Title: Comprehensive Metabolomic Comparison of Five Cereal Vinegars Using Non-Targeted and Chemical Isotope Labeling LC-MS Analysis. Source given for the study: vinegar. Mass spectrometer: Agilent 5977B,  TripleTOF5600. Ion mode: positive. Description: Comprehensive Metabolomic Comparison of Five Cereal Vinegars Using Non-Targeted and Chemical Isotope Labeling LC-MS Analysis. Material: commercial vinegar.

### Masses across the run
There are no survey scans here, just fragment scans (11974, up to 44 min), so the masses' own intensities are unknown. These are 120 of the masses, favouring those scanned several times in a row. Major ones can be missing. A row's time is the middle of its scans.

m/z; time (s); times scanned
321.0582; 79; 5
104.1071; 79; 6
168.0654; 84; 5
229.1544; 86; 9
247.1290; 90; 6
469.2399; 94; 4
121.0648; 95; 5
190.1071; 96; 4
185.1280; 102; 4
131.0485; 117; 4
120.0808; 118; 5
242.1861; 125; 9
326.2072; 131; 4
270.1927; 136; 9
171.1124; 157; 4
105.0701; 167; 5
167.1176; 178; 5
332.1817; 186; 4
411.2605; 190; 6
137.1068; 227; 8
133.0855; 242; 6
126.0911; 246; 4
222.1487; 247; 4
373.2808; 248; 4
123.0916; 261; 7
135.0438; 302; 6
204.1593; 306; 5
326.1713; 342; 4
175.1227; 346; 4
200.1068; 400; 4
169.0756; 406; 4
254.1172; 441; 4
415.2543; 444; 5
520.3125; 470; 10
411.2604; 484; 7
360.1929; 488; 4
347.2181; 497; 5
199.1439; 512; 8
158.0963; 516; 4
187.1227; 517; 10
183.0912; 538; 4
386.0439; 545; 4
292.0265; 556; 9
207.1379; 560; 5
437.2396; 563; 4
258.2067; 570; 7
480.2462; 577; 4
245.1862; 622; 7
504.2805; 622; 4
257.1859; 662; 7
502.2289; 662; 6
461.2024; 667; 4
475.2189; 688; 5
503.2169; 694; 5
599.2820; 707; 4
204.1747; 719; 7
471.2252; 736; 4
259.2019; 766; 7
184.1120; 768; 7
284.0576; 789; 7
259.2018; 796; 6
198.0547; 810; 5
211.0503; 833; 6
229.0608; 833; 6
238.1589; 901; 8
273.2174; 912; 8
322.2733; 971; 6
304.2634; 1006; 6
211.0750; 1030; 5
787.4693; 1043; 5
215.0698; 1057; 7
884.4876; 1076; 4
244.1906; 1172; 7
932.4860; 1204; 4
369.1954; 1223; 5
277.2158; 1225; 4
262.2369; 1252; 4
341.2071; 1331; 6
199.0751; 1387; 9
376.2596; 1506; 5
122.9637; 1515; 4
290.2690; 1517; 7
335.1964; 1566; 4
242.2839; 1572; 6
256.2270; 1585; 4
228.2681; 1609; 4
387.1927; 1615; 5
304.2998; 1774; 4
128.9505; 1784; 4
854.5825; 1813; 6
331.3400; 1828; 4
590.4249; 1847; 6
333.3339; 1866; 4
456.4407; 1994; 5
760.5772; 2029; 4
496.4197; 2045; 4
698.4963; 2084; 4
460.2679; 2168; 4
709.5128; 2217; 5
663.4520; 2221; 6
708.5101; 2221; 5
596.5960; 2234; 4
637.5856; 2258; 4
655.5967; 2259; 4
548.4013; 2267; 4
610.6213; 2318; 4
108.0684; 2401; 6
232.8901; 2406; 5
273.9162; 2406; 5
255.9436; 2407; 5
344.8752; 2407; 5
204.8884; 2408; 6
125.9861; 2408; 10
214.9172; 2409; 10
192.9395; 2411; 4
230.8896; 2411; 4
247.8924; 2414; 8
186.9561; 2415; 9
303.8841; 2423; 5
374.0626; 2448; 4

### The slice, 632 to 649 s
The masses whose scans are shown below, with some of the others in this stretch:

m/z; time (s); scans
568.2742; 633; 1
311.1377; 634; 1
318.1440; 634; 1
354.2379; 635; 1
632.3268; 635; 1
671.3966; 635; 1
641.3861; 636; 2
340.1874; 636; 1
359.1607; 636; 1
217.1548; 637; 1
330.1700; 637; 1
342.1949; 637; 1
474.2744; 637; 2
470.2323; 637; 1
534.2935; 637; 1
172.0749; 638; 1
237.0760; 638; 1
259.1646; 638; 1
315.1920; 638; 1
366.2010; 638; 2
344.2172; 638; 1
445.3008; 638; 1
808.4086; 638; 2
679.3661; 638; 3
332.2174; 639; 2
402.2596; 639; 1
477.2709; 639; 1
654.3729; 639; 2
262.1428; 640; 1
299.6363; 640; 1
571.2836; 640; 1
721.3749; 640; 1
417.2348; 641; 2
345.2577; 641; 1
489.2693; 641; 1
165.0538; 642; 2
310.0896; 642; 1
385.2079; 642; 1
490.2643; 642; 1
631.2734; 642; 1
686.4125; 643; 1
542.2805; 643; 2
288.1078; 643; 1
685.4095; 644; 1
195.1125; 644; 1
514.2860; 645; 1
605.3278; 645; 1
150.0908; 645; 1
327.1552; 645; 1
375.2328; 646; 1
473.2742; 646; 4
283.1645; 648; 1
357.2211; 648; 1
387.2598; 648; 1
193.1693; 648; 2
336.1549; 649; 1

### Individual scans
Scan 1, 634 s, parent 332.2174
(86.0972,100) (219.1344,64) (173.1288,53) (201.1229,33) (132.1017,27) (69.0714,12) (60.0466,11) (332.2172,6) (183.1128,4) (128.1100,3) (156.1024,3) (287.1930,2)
Ion C15H30N3O5+, likely [M+H]+ of C15H29N3O5; structure open. Estimated probability 1.00.
Annotated peaks:
- 86.0972 = C5H12N+
- 132.1017 = C6H14NO2+
- 173.1288 = C8H17N2O2+
- 201.1229 = C9H17N2O3+
- 219.1344 = C9H19N2O4+
- 332.2172 = C15H30N3O5+ precursor
Possible structures for C15H29N3O5 [M+H]+ (probability):
- Ile-Ser-Ile, CCC(C)C(N)C(=O)NC(CO)C(=O)NC(C(=O)O)C(C)CC: 0.11
- Leu-Ser-Leu, CC(C)CC(N)C(=O)NC(CO)C(=O)NC(CC(C)C)C(=O)O: 0.06
- Ile-Ser-Leu, CCC(C)C(N)C(=O)NC(CO)C(=O)NC(CC(C)C)C(=O)O: 0.04
- Leu-Ser-Ile, CCC(C)C(NC(=O)C(CO)NC(=O)C(N)CC(C)C)C(=O)O: 0.04
- other: 0.75

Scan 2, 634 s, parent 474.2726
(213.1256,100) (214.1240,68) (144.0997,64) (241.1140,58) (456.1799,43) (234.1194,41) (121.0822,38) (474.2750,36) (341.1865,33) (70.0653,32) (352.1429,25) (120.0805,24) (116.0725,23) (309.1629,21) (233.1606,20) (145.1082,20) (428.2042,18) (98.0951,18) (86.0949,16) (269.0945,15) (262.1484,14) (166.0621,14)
By mass alone: 120.0805 C8H10N+, 70.0653 C4H8N+.

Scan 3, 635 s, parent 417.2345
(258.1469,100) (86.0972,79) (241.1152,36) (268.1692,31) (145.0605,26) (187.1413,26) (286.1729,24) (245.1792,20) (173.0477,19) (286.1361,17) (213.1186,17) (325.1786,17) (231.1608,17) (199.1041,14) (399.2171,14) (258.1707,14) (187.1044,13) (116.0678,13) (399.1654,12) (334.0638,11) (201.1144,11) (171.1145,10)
By mass alone: 145.0605 C5H9N2O3+, 86.0972 C5H12N+.

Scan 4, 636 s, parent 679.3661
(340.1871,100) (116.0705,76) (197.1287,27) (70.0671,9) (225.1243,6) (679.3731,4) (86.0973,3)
The ion is C32H51N6O10+. Estimated probability 0.97. Likely class: Polypeptides.
Annotated peaks:
- 116.0705 = C5H10NO2+
- 197.1287 = C10H17N2O2+
- 225.1243 = C11H17N2O3+
- 340.1871 = C16H26N3O5+
- 679.3731 = C32H51N6O10+ precursor

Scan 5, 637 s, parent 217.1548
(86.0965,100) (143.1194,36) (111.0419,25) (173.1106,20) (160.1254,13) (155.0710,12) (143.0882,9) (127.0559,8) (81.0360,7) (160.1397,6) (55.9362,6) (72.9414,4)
Best ion formula, uncertain: C10H21N2O3+. This spectrum alone may not be enough to confirm it.

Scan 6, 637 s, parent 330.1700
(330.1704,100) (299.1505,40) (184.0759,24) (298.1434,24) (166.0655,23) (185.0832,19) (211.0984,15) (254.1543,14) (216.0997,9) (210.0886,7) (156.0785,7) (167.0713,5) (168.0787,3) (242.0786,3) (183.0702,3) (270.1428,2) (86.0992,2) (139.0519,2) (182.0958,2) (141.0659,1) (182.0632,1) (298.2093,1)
Precursor loses CH4O to 298.1434. Formula candidates: C19H24NO4+ 0.89. If C19H24NO4+: fragments: 298.1434 C18H20NO3+, 254.1543 C17H20NO+, 184.0759 C12H10NO+, 182.0958 C13H12N+, 166.0655 C12H8N+.

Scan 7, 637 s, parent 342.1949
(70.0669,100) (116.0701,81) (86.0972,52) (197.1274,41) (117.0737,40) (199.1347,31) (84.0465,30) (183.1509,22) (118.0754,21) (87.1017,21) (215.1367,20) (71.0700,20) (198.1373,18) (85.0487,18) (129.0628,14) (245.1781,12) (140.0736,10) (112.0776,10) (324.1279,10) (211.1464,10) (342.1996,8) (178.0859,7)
By mass alone: 116.0701 C5H10NO2+, 86.0972 C5H12N+.

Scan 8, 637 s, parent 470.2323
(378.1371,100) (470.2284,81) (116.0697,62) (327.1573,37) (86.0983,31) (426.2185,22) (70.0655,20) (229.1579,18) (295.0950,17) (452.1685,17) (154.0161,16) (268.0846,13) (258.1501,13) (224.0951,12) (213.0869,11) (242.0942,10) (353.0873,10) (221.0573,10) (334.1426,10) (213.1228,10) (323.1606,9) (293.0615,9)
Best ion formula, uncertain: C21H33N4O8+. What was isolated is the M+1 isotope of that ion. Estimated probability 0.90.

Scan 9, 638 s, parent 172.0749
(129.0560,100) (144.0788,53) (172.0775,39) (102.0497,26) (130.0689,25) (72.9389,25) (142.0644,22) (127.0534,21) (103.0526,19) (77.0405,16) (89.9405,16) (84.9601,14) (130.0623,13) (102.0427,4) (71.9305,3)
Best ion formula, uncertain: C11H10NO+.

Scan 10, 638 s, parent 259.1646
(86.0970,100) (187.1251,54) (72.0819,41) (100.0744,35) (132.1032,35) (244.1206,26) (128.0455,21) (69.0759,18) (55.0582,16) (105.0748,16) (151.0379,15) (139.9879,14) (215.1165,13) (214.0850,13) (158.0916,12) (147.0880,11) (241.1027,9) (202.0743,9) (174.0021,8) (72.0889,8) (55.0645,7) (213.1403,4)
Best ion formula, uncertain: C12H23N2O4+.

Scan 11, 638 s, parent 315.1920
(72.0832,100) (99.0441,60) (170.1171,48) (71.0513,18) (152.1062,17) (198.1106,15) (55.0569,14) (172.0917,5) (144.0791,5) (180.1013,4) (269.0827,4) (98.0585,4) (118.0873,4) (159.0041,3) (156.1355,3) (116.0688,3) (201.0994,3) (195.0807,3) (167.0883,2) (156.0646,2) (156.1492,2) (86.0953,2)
Ion C15H27N2O5+, likely [M+H]+ of C15H26N2O5; structure open.

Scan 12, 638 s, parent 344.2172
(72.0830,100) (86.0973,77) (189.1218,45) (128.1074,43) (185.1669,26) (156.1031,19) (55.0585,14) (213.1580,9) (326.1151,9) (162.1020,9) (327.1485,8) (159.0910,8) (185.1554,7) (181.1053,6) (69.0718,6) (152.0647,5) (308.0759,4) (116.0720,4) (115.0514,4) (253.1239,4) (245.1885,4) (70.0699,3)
By mass alone: 156.1031 C8H14NO2+, 86.0973 C5H12N+.

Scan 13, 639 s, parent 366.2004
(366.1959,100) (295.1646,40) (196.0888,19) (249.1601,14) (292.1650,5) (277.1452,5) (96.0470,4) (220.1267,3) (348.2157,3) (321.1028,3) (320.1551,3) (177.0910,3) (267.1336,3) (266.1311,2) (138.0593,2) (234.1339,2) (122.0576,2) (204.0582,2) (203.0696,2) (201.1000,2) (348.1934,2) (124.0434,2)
Formula candidates: C18H28N3O5+ 0.22.

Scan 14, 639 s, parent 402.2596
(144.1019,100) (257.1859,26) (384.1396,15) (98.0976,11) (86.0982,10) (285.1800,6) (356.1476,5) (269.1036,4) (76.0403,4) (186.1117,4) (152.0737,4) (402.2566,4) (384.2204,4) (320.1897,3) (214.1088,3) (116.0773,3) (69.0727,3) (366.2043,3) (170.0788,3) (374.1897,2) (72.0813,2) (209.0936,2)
Best ion formula, uncertain: C19H36N3O6+. Estimated probability 0.80.
Annotated peaks:
- 76.0403 = C2H6NO2+
- 98.0976 = C6H12N+
- 144.1019 = C7H14NO2+
- 186.1117 = C9H16NO3+
- 257.1859 = C13H25N2O3+
- 285.1800 = C14H25N2O4+
- 402.2566 = C19H36N3O6+ precursor

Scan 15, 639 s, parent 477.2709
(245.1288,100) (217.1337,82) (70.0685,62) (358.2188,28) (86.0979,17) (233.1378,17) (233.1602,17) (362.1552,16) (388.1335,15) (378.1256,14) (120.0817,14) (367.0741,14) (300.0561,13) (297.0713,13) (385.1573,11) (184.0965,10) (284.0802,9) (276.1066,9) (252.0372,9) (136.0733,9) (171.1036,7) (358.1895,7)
Best ion formula, uncertain: C24H37N4O6+. Estimated probability 0.57.
Annotated peaks:
- 120.0817 = C8H10N+
- 184.0965 = C9H14NO3+
- 217.1337 = C13H17N2O+
- 233.1378 = C11H21O5+
- 233.1602 = C9H21N4O3+
- 245.1288 = C14H17N2O2+

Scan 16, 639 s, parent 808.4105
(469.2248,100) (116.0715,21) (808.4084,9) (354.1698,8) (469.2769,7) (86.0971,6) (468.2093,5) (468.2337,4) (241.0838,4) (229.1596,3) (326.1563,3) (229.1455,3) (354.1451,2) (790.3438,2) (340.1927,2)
By mass alone: 116.0715 C5H10NO2+, 86.0971 C5H12N+.

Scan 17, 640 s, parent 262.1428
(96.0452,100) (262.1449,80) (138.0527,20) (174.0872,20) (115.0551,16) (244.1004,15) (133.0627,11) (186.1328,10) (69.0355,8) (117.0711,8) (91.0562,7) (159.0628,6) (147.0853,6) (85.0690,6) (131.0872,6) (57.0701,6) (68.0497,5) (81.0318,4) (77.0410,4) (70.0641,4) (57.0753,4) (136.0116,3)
Ion C15H20NO3+, likely [M+H]+ of C15H19NO3; structure open. Estimated probability 0.77.
Annotated peaks:
- 57.0701 = C4H9+
- 68.0497 = C4H6N+
- 70.0641 = C4H8N+
- 96.0452 = C5H6NO+
- 115.0551 = C9H7+
- 117.0711 = C9H9+
- 262.1449 = C15H20NO3+ precursor
Possible structures for C15H19NO3 [M+H]+ (probability):
- 4-[4-[(3-methyl-1,2-oxazol-5-yl)methoxy]phenyl]butan-2-ol, Cc1cc(COc2ccc(CCC(C)O)cc2)on1: 0.16
- other: 0.84

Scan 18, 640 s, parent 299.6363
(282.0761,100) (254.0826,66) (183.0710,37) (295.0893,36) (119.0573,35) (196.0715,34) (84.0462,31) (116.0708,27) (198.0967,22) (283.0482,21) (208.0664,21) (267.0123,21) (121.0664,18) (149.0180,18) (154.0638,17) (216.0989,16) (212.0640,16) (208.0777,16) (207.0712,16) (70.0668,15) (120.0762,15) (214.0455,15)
No confident match or formula.

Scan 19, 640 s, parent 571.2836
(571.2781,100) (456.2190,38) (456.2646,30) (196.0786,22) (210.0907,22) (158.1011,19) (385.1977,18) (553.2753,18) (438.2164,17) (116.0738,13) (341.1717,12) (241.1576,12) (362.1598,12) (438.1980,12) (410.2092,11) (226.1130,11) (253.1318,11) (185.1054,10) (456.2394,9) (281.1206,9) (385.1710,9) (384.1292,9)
Precursor loses H2O to 553.2753. Formula candidates: C31H43N2O6S+ 0.27.

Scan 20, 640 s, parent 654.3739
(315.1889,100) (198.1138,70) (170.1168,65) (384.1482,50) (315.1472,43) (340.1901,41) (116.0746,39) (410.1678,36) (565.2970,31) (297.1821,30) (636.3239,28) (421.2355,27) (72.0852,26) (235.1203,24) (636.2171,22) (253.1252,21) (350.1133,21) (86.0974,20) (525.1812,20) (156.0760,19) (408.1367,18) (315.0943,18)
By mass alone: 86.0974 C5H12N+.

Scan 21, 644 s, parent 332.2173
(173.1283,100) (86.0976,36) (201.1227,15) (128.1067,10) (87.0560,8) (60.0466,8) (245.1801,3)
Ion C15H30N3O5+, likely [M+H]+ of C15H29N3O5; structure open. Estimated probability 1.00. Likely class: Carboxylic acids and derivatives.
Annotated peaks:
- 86.0976 = C5H12N+
- 87.0560 = C3H7N2O+
- 128.1067 = C7H14NO+
- 173.1283 = C8H17N2O2+
- 201.1227 = C9H17N2O3+
Possible structures for C15H29N3O5 [M+H]+ (probability):
- Ser-Ile-Ile, CCC(C)C(NC(=O)C(NC(=O)C(N)CO)C(C)CC)C(=O)O: 0.16
- Ser-Ile-Leu, CCC(C)C(NC(=O)C(N)CO)C(=O)NC(CC(C)C)C(=O)O: 0.10
- Ser-Leu-Leu, CC(C)CC(NC(=O)C(CC(C)C)NC(=O)C(N)CO)C(=O)O: 0.04
- Ser-Leu-Ile, CCC(C)C(NC(=O)C(CC(C)C)NC(=O)C(N)CO)C(=O)O: 0.04
- other: 0.66

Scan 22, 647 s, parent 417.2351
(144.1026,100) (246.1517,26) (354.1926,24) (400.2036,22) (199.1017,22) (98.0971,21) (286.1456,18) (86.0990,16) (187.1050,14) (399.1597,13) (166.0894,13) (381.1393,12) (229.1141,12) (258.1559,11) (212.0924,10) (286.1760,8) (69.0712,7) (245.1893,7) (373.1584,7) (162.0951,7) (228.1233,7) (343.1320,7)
Best ion formula, uncertain: C18H33N4O7+. This ion alone may not settle the call. Estimated probability 0.52.
Annotated peaks:
- 98.0971 = C6H12N+
- 144.1026 = C7H14NO2+
- 212.0924 = C10H14NO4+
- 228.1233 = C11H18NO4+
- 229.1141 = C5H17N4O6+
- 286.1456 = C17H20NO3+
- 286.1760 = C13H24N3O4+

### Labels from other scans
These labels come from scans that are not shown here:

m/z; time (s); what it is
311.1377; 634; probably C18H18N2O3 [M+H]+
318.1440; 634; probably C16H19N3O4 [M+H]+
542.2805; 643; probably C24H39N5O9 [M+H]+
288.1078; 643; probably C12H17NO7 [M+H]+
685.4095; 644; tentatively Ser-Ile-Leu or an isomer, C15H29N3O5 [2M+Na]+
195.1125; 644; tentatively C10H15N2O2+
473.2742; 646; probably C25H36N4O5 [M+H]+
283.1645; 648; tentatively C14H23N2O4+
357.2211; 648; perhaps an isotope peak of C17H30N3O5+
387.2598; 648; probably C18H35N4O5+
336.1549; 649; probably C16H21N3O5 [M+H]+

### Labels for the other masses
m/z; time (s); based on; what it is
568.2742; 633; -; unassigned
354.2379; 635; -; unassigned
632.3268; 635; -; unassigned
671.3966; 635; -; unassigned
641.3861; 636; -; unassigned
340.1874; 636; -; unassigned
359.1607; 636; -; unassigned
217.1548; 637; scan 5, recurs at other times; tentatively C10H21N2O3+ (perhaps background, or a peak's tail)
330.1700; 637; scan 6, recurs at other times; unassigned (perhaps background, or a peak's tail)
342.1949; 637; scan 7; unassigned
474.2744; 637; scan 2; unassigned
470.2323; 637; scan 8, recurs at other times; perhaps an isotope peak of C21H33N4O8+ (perhaps background, or a peak's tail)
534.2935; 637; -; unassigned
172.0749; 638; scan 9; tentatively C11H10NO+
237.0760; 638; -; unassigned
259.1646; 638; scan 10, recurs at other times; tentatively C12H23N2O4+ (perhaps background, or a peak's tail)
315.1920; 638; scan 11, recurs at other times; probably C15H26N2O5 [M+H]+ (perhaps background, or a peak's tail)
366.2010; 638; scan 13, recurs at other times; unassigned (perhaps background, or a peak's tail)
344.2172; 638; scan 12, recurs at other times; unassigned (perhaps background, or a peak's tail)
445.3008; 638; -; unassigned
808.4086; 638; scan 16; unassigned
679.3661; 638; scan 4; C32H51N6O10+
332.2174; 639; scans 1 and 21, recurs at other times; probably C15H29N3O5 [M+H]+ (perhaps background, or a peak's tail)
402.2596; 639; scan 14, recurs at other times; tentatively C19H36N3O6+ (perhaps background, or a peak's tail)
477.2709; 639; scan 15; tentatively C24H37N4O6+
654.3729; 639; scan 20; unassigned
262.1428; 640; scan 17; probably C15H19NO3 [M+H]+
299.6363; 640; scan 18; unassigned
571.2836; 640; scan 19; unassigned
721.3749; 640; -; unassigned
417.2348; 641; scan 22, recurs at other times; tentatively C18H33N4O7+ (perhaps background, or a peak's tail)
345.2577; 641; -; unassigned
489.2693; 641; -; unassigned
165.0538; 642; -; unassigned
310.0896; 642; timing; probably [M+Na]+ of the molecule that gives 288.1078 (C12H17NO7)
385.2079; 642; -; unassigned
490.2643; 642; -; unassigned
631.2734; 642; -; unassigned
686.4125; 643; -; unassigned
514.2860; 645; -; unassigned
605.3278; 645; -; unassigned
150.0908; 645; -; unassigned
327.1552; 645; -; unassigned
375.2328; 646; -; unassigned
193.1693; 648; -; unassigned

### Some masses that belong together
- At 643 s, 2 masses probably come from one molecule, C12H17NO7: 288.1078 [M+H]+ and 310.0896 [M+Na]+.